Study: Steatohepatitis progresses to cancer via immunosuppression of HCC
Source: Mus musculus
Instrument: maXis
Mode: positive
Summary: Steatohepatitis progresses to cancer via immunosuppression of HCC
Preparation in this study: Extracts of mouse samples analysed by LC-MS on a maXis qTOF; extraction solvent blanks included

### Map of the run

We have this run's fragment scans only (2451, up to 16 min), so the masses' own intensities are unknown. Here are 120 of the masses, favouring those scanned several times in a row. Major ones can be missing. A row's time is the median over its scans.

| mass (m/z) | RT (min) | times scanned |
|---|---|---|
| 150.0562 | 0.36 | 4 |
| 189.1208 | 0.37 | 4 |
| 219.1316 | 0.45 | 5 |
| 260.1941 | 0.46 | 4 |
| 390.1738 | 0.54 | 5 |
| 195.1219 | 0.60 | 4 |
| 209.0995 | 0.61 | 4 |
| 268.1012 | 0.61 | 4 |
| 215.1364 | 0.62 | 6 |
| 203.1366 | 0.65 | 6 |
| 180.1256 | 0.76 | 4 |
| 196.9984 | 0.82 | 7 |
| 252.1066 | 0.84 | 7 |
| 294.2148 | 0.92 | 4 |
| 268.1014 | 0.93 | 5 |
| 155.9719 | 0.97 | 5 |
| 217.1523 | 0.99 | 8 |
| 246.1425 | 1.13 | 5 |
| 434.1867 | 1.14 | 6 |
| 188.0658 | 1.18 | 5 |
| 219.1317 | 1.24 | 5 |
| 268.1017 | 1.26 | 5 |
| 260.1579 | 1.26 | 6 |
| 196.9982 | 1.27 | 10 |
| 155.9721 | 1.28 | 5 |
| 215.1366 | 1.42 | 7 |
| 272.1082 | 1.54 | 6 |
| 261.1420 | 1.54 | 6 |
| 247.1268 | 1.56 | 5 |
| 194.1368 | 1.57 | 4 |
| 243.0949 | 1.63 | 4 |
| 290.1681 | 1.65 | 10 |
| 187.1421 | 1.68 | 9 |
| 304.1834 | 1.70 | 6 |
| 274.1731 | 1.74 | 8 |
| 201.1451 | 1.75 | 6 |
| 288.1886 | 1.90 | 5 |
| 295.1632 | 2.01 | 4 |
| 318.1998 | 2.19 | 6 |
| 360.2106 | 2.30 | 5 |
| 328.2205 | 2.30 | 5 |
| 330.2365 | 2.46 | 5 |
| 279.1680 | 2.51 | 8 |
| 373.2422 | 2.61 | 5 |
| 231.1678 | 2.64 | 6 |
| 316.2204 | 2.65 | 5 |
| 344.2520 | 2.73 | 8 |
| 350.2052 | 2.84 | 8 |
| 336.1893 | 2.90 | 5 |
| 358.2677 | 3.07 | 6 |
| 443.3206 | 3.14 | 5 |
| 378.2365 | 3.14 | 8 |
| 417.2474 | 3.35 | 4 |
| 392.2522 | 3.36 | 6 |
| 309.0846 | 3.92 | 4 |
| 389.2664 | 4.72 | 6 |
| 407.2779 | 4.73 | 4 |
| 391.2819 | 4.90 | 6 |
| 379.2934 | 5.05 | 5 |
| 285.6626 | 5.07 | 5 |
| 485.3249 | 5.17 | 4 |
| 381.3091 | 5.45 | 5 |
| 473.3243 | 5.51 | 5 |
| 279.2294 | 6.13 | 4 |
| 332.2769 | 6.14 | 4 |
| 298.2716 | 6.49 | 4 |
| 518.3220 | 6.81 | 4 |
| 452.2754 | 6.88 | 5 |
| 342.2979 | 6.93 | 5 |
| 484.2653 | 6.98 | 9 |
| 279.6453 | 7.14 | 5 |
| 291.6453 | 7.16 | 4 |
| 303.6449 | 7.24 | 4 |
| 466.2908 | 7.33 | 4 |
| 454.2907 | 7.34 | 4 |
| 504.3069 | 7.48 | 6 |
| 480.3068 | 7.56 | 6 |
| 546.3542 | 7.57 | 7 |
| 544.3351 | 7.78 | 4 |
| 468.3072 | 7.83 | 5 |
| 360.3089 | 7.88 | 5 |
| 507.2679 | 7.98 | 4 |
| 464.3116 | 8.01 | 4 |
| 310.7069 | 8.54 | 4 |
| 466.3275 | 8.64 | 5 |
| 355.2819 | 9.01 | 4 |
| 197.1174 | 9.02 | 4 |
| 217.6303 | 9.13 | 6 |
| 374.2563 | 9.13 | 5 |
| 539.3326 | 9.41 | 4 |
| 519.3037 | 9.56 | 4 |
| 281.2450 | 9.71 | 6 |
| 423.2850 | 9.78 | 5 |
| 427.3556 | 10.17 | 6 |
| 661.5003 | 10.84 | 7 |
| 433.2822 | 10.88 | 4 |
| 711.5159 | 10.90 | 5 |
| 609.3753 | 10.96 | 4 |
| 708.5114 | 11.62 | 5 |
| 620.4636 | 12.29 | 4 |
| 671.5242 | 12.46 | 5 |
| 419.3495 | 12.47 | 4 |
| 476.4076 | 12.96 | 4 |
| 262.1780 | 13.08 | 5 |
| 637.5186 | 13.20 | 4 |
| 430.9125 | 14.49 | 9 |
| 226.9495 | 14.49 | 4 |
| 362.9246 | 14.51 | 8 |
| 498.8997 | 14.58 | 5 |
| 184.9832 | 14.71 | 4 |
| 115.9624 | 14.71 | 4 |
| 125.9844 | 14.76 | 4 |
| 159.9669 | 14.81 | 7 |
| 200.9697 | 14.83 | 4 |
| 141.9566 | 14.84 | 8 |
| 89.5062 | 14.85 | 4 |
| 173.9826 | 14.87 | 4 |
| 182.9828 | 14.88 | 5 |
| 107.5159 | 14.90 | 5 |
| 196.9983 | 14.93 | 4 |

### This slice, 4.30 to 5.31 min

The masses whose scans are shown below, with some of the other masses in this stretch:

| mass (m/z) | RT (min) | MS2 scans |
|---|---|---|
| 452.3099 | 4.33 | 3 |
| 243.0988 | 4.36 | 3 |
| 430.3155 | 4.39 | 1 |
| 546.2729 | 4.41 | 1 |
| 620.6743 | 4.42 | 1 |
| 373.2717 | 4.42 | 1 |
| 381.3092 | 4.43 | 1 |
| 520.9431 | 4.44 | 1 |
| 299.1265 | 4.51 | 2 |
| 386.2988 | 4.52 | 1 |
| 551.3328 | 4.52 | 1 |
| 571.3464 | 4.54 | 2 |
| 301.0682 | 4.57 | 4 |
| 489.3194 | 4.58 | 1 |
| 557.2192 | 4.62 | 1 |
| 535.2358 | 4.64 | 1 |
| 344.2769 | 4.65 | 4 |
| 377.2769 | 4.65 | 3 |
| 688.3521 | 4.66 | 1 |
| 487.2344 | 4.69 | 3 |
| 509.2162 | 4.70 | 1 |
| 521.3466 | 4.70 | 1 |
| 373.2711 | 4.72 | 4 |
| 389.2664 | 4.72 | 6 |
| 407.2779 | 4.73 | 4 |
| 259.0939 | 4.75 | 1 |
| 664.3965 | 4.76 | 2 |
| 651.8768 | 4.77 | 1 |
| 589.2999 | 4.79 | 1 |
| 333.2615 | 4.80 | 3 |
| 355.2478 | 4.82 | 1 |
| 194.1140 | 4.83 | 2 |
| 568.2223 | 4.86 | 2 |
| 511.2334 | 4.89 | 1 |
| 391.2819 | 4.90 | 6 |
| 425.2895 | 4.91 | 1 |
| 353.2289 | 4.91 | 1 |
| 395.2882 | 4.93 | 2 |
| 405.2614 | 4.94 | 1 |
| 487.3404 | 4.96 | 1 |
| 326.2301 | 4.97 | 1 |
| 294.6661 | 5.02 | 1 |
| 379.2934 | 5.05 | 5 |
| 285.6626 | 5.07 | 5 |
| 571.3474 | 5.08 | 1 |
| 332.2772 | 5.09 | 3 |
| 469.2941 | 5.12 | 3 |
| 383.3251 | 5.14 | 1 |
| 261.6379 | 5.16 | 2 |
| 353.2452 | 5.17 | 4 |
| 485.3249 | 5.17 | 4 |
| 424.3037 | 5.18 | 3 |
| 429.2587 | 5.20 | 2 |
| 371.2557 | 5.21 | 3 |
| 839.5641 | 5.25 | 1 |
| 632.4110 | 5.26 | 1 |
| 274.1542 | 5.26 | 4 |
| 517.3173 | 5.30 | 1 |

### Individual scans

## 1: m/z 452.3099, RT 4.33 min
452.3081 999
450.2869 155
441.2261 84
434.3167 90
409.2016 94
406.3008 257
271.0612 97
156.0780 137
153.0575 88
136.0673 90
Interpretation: Composition C24H42N3O5+; not identified further. A better scan would help confirm this.

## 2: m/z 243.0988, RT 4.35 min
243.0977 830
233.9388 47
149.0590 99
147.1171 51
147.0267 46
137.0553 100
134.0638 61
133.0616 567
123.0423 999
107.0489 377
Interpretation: Ranked ion formulas (unconfirmed): C10H15N2O5+ 0.09. Low-mass fragments fit 147.1171 C11H15+.

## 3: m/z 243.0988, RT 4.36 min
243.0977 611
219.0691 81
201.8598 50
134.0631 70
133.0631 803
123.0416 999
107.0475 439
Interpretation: Ranked ion formulas (unconfirmed): C10H15N2O5+ 0.09.

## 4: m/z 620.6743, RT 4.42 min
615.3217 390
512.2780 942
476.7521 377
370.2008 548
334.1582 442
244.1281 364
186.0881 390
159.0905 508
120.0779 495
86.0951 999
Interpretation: Low-mass fragments fit 86.0951 C5H12N+.

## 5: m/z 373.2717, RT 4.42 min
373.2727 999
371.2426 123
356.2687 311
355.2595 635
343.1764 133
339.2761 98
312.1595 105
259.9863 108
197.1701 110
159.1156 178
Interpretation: Ion formula probably C24H37O3+.

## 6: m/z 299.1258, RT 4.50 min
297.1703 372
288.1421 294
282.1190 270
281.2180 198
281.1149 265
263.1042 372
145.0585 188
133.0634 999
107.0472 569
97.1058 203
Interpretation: Mass differences fit H2O to 281.1149, 2 H2O to 263.1042.

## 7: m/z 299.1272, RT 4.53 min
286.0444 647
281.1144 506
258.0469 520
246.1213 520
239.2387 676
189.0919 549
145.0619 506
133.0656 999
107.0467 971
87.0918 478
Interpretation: Mass differences fit H2O to 281.1144. Low-mass fragments fit 87.0918 C4H11N2+.

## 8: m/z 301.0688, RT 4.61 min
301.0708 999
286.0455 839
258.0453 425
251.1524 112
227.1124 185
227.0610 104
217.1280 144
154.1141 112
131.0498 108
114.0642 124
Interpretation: Ion formula probably C16H13O6+.

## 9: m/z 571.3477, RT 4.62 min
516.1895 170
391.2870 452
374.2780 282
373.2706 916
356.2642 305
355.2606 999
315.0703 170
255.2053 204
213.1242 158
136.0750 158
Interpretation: Mass differences fit C6H12O6 to 391.2870.

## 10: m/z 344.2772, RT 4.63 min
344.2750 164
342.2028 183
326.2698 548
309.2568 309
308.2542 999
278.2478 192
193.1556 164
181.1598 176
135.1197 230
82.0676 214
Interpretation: Composition C19H38NO4+; not identified further. A better scan would help confirm this.

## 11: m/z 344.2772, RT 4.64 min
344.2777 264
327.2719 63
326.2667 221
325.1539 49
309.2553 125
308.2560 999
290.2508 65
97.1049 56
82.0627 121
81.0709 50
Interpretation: Composition C19H38NO4+; not identified further. A better scan would help confirm this.
Peak assignments: m/z 81.0709 C6H9+ | m/z 308.2560 C19H34NO2+ (loss of 2 H2O) | m/z 326.2667 C19H36NO3+ (loss of H2O) | m/z 344.2777 C19H38NO4+ (precursor)

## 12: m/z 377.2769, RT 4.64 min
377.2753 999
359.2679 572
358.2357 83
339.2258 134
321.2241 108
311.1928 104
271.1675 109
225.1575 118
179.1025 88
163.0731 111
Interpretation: Ion formula probably C22H37N2O3+. A better scan would help confirm this.

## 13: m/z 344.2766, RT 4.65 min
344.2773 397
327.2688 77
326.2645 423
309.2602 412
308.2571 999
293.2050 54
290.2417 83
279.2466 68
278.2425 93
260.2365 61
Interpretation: Composition C19H38NO4+; not identified further. A better scan would help confirm this.
Peak assignments: m/z 260.2365 C18H30N+ | m/z 308.2571 C19H34NO2+ (loss of 2 H2O) | m/z 344.2773 C19H38NO4+ (precursor)

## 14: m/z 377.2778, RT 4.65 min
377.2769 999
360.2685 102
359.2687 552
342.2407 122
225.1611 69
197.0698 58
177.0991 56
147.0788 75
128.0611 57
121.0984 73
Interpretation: C22H37N2O3+; most likely C22H36N2O3 as [M+H]+. No structure assigned. A better scan would help confirm this.
Peak assignments: m/z 121.0984 C4H13N2O2+ | m/z 147.0788 C10H11O+ | m/z 225.1611 C12H21N2O2+ | m/z 342.2407 C22H32NO2+ (loss of H2O + NH3) | m/z 359.2687 C22H35N2O2+ (loss of H2O) | m/z 377.2769 C22H37N2O3+ (precursor)

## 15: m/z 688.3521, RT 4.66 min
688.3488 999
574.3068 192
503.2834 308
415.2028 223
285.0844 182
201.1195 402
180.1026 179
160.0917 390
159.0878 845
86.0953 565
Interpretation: Low-mass fragments fit 86.0953 C5H12N+.

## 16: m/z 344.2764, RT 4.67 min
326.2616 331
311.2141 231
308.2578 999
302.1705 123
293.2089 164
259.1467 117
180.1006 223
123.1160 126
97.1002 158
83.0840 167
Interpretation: Composition C19H38NO4+; not identified further. A better scan would help confirm this.
Peak assignments: m/z 83.0840 C6H11+ | m/z 97.1002 C7H13+ | m/z 123.1160 C9H15+ | m/z 180.1006 C10H14NO2+ | m/z 308.2578 C19H34NO2+ (loss of 2 H2O)

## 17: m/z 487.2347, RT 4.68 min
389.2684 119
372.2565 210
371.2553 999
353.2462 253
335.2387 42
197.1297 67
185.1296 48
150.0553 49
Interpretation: Ion formula probably C24H39O8S+. A better scan would help confirm this. Some main peaks are unassigned, so the spectrum may be mixed.

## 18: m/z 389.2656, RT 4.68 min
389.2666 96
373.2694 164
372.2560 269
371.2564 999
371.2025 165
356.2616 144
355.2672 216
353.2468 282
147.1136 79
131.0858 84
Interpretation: C24H37O4+; most likely C24H36O4 as [M+H]+. No structure assigned. A better scan would help confirm this.
Peak assignments: m/z 131.0858 C10H11+ | m/z 353.2468 C24H33O2+ (loss of 2 H2O) | m/z 371.2564 C24H35O3+ (loss of H2O) | m/z 389.2666 C24H37O4+ (precursor)
Candidates for C24H36O4 [M+H]+, with the chance of each: 3,12-Diketocholanic acid, CC(CCC(=O)O)C1CCC2C3CCC4CC(=O)CCC4(C)C3CC(=O)C12C (0.22) | 3beta-Hydroxy-11-oxo-5beta-chol-8-en-24-oic Acid, CC(CCC(=O)O)C1CCC2C3=C(C(=O)CC21C)C1(C)CCC(O)CC1CC3 (0.13) | 3alpha-Hydroxy-15-oxo-5beta-chol-8-en-24-oic Acid, CC(CCC(=O)O)C1CC(=O)C2C3=C(CCC21C)C1(C)CCC(O)CC1CC3 (0.06) | something else (0.59)

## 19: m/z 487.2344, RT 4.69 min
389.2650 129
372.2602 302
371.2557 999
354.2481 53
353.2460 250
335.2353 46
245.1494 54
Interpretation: Ion formula probably C24H39O8S+. A better scan would help confirm this. Some main peaks are unassigned, so the spectrum may be mixed.

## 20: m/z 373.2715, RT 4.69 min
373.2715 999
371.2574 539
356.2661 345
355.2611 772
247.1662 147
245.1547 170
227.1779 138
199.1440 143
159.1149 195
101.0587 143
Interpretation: Ion formula probably C24H37O3+.

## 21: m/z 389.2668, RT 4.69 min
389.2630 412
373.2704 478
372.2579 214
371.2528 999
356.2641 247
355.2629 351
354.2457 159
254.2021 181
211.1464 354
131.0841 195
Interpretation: Composition C24H37O4+; not identified further. A better scan would help confirm this.

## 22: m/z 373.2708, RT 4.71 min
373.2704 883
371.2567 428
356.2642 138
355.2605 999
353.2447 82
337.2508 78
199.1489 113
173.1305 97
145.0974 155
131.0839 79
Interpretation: [M+H-2H2O]+ of C24H40O5; probably cholic acid, CC(CCC(=O)O)C1CCC2C3C(O)CC4CC(O)CCC4(C)C3CC(O)C12C or a near isomer. A better scan would help confirm this.
Peak assignments: m/z 131.0839 C10H11+ | m/z 173.1305 C13H17+ | m/z 199.1489 C15H19+ | m/z 337.2508 C24H33O+ (loss of 2 H2O) | m/z 355.2605 C24H35O2+ (loss of H2O) | m/z 373.2704 C24H37O3+ (precursor)
Candidates for C24H40O5 [M+H-2H2O]+, with the chance of each: cholic acid, CC(CCC(=O)O)C1CCC2C3C(O)CC4CC(O)CCC4(C)C3CC(O)C12C (0.15) | CC(CCC(=O)O)C1CC2C3C(O)CC4CC(O)CCC4(C)C3CC(O)C2(C)C1 (0.05) | 3alpha,12alpha,15alpha-Trihydroxy-5beta-cholan-24-oic Acid, CC(CCC(=O)O)C1CC(O)C2C3CCC4CC(O)CCC4(C)C3CC(O)C12C (0.03) | 1,3,12-Trihydroxycholan-24-oic acid, CC(CCC(=O)O)C1CCC2C3CCC4CC(O)CC(O)C4(C)C3CC(O)C12C (0.03) | something else (0.74)

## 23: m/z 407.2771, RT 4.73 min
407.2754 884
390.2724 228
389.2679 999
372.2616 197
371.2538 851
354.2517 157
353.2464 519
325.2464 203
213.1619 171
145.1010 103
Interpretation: [M+H]+ of C24H38O5; probably 3-alpha-7-beta-12-keto, CC(CCC(=O)O)C1CCC2C3C(O)CC4CC(O)CCC4(C)C3CC(=O)C12C or a near isomer.
Peak assignments: m/z 145.1010 C11H13+ | m/z 213.1619 C16H21+ | m/z 353.2464 C24H33O2+ (loss of 3 H2O) | m/z 371.2538 C24H35O3+ (loss of 2 H2O) | m/z 389.2679 C24H37O4+ (loss of H2O) | m/z 407.2754 C24H39O5+ (precursor)
Candidates for C24H38O5 [M+H]+, with the chance of each: 3-alpha-7-beta-12-keto, CC(CCC(=O)O)C1CCC2C3C(O)CC4CC(O)CCC4(C)C3CC(=O)C12C (0.18) | CC(CCC(=O)O)C1CCC2C3C(=O)CC4CC(O)CCC4(C)C3C(O)CC12C (0.09) | 3alpha,12beta-Dihydroxy-11-oxo-5beta-cholan-24-oic Acid, CC(CCC(=O)O)C1CCC2C3CCC4CC(O)CCC4(C)C3C(=O)C(O)C12C (0.08) | CC(CCC(=O)O)C1CC(=O)C2C3CCC4CC(O)CCC4(C)C3CC(O)C12C (0.03) | something else (0.62)

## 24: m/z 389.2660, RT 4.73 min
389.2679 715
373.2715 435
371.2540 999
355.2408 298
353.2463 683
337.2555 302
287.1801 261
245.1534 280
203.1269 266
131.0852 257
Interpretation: Elutes with scan 23, and together they fit one molecule, C24H38O5, as [M+H]+ there and [M+H-H2O]+ here. That would make the ion C24H37O4+.

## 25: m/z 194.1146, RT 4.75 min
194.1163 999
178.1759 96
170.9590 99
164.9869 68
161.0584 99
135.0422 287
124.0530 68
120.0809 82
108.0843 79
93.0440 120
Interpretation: Mass differences fit C3H9N to 135.0422.

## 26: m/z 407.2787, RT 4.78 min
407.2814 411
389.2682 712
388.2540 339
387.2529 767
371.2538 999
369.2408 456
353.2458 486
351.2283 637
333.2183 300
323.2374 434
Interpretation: [M+H]+ of C24H38O5; probably 3-alpha-7-beta-12-keto, CC(CCC(=O)O)C1CCC2C3C(O)CC4CC(O)CCC4(C)C3CC(=O)C12C or a near isomer.

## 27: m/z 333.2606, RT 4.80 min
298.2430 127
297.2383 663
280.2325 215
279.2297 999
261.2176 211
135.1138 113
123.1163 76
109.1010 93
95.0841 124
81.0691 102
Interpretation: C18H37O5+; most likely C18H36O5 as [M+H]+. No structure assigned.

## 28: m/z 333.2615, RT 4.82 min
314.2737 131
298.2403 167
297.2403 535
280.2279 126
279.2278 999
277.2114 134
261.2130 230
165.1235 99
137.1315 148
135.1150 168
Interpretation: Composition C18H37O5+; not identified further. A better scan would help confirm this.

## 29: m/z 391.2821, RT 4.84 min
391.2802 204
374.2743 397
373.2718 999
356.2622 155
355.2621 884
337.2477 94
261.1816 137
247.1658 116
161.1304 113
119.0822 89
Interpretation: Composition C24H39O4+; not identified further. A better scan would help confirm this.
Peak assignments: m/z 355.2621 C24H35O2+ (loss of 2 H2O) | m/z 373.2718 C24H37O3+ (loss of H2O) | m/z 391.2802 C24H39O4+ (precursor)
Candidates for C24H38O4 [M+H]+, with the chance of each: 3a,7k-chenodeoxy-cholic-acid, CC(CCC(=O)O)C1CCC2C3C(=O)CC4CC(O)CCC4(C)C3CCC12C (0.06) | 7alpha-hydroxy-3-oxo-5beta-cholan-24-oate, CC(CCC(=O)O)C1CCC2C3C(O)CC4CC(=O)CCC4(C)C3CCC12C (0.03) | 12alpha-hydroxy-3-oxo-5beta-cholan-24-oate, CC(CCC(=O)O)C1CCC2C3CCC4CC(=O)CCC4(C)C3CC(O)C12C (0.03) | something else (0.88)

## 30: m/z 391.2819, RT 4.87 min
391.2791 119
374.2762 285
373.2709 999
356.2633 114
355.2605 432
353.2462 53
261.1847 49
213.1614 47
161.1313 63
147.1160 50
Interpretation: Composition C24H39O4+; not identified further.
Peak assignments: m/z 147.1160 C11H15+ | m/z 161.1313 C12H17+ | m/z 213.1614 C16H21+ | m/z 261.1847 C17H25O2+ | m/z 355.2605 C24H35O2+ (loss of 2 H2O) | m/z 373.2709 C24H37O3+ (loss of H2O)
Candidates, with the chance of each: 3beta-Hydroxy-11-oxo-5beta-cholan-24-oic Acid, CC(CCC(=O)O)C1CCC2C3CCC4CC(O)CCC4(C)C3C(=O)CC12C as [M+H]+ (0.06) | cholic acid, CC(CCC(=O)O)C1CCC2C3C(O)CC4CC(O)CCC4(C)C3CC(O)C12C as [M+H-H2O]+ (0.04) | 3a,7k-chenodeoxy-cholic-acid, CC(CCC(=O)O)C1CCC2C3C(=O)CC4CC(O)CCC4(C)C3CCC12C as [M+H]+ (0.04) | something else (0.86)

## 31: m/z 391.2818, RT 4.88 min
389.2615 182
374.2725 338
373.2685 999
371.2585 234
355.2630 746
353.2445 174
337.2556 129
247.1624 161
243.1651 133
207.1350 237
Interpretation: Composition C24H39O4+; not identified further.

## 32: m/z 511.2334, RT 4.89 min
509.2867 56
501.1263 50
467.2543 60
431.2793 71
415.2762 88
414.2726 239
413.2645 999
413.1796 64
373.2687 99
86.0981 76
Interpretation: C24H40NaO8S+; most likely C24H40O8S as [M+Na]+. No structure assigned.
Peak assignments: m/z 373.2687 C22H38NaO3+ | m/z 413.2645 C24H38NaO4+ (loss of H2O4S) | m/z 431.2793 C24H40NaO5+ (loss of SO3)

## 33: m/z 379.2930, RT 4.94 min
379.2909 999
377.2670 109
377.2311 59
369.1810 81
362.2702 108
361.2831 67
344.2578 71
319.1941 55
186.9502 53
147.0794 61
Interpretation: Ion formula probably C22H39N2O3+. A better scan would help confirm this.

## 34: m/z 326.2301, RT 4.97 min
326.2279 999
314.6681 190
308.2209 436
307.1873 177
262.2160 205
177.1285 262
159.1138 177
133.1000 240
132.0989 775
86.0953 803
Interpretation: Mass differences fit H2O to 308.2209, CH2O2 + H2O to 262.2160. Low-mass fragments fit 86.0953 C5H12N+.

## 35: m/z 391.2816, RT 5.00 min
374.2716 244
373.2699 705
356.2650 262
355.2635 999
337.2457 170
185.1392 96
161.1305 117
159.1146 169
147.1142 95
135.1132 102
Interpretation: Composition C24H39O4+; not identified further. A better scan would help confirm this.
Peak assignments: m/z 355.2635 C24H35O2+ (loss of 2 H2O) | m/z 373.2699 C24H37O3+ (loss of H2O)
Candidates for C24H38O4 [M+H]+, with the chance of each: 7alpha-hydroxy-3-oxo-5beta-cholan-24-oate, CC(CCC(=O)O)C1CCC2C3C(O)CC4CC(=O)CCC4(C)C3CCC12C (0.15) | 3beta-Hydroxy-11-oxo-5beta-cholan-24-oic Acid, CC(CCC(=O)O)C1CCC2C3CCC4CC(O)CCC4(C)C3C(=O)CC12C (0.03) | something else (0.82)

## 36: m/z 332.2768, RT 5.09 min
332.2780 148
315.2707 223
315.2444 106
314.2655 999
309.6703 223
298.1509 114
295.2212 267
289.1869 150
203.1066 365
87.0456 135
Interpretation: Ion formula probably C18H38NO4+. A better scan would help confirm this.

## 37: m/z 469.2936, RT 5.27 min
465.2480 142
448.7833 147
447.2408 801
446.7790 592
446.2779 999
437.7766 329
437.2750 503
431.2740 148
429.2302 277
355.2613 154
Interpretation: Ion formula probably C29H41O5+. Another ion of the same compound would help confirm this. Some main peaks are unassigned, so the spectrum may be mixed.

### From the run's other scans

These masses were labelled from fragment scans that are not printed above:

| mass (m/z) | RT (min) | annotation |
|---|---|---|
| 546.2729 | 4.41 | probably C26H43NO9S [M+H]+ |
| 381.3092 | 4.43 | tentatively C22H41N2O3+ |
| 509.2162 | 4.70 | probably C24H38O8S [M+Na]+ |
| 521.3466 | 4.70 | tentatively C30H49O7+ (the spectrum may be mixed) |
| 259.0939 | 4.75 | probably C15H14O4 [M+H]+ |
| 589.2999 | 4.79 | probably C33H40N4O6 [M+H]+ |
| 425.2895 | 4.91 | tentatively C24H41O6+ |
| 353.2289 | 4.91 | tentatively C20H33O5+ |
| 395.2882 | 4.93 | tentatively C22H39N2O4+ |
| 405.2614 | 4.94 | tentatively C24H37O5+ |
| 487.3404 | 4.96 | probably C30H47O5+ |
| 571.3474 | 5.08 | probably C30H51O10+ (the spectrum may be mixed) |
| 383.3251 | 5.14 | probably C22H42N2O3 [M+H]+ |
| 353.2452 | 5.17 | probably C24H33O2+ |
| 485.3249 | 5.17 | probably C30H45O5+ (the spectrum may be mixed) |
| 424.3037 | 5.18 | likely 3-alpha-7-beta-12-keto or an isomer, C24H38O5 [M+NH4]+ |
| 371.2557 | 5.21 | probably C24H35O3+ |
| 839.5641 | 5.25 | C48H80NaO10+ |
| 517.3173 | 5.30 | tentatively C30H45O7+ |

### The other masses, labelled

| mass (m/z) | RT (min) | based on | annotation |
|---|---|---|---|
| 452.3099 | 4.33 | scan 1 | probably C24H42N3O5+ |
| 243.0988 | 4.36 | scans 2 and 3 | no label |
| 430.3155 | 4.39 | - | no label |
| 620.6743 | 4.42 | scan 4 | no label |
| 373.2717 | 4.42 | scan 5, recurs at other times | tentatively C24H37O3+ (perhaps background, or a peak's tail) |
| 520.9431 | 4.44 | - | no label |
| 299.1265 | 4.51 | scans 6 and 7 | no label |
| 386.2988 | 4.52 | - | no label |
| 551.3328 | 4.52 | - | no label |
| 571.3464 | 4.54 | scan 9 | no label |
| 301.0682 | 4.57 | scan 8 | tentatively C16H13O6+ |
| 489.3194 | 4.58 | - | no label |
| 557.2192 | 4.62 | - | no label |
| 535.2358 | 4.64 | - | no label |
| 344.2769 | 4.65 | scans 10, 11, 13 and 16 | probably C19H38NO4+ |
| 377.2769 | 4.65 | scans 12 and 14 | probably C22H36N2O3 [M+H]+ |
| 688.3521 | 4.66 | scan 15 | no label |
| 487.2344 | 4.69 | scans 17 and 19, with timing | probably [M+H]+ of the molecule that gives 509.2162 (C24H38O8S) |
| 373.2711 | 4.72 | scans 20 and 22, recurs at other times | likely cholic acid or an isomer, C24H40O5 [M+H-2H2O]+ (perhaps background, or a peak's tail) |
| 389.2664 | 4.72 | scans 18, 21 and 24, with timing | probably [M+H-H2O]+ of the molecule that gives 407.2779 (likely 3-alpha-7-beta-12-keto or an isomer) |
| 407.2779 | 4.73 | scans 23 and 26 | likely 3-alpha-7-beta-12-keto or an isomer, C24H38O5 [M+H]+ |
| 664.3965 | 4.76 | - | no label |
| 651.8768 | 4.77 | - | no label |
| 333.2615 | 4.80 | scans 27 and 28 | probably C18H36O5 [M+H]+ |
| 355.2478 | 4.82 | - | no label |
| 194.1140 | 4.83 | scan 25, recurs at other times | no label (perhaps background, or a peak's tail) |
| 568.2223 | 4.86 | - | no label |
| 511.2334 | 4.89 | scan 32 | probably C24H40O8S [M+Na]+ |
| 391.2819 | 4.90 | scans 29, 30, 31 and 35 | probably C24H39O4+ |
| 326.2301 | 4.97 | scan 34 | no label |
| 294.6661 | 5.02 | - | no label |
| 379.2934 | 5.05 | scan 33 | tentatively C22H39N2O3+ |
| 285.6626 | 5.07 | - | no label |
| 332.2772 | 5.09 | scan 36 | tentatively C18H38NO4+ |
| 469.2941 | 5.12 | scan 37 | tentatively C29H41O5+ (the spectrum may be mixed) |
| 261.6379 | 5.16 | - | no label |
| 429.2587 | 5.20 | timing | probably [M+Na]+ of the molecule that gives 424.3037 (likely 3-alpha-7-beta-12-keto or an isomer) |
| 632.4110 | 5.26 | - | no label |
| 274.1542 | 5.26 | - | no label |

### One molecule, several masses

- At 4.70 min, 2 masses probably come from one molecule, C24H38O8S: 509.2162 [M+Na]+ and 487.2344 [M+H]+.
- At 4.73 min, 2 masses probably come from one molecule, likely 3-alpha-7-beta-12-keto or an isomer (C24H38O5): 407.2779 [M+H]+ and 389.2664 [M+H-H2O]+.
- At 5.18 min, 2 masses probably come from one molecule, likely 3-alpha-7-beta-12-keto or an isomer (C24H38O5): 424.3037 [M+NH4]+ and 429.2587 [M+Na]+.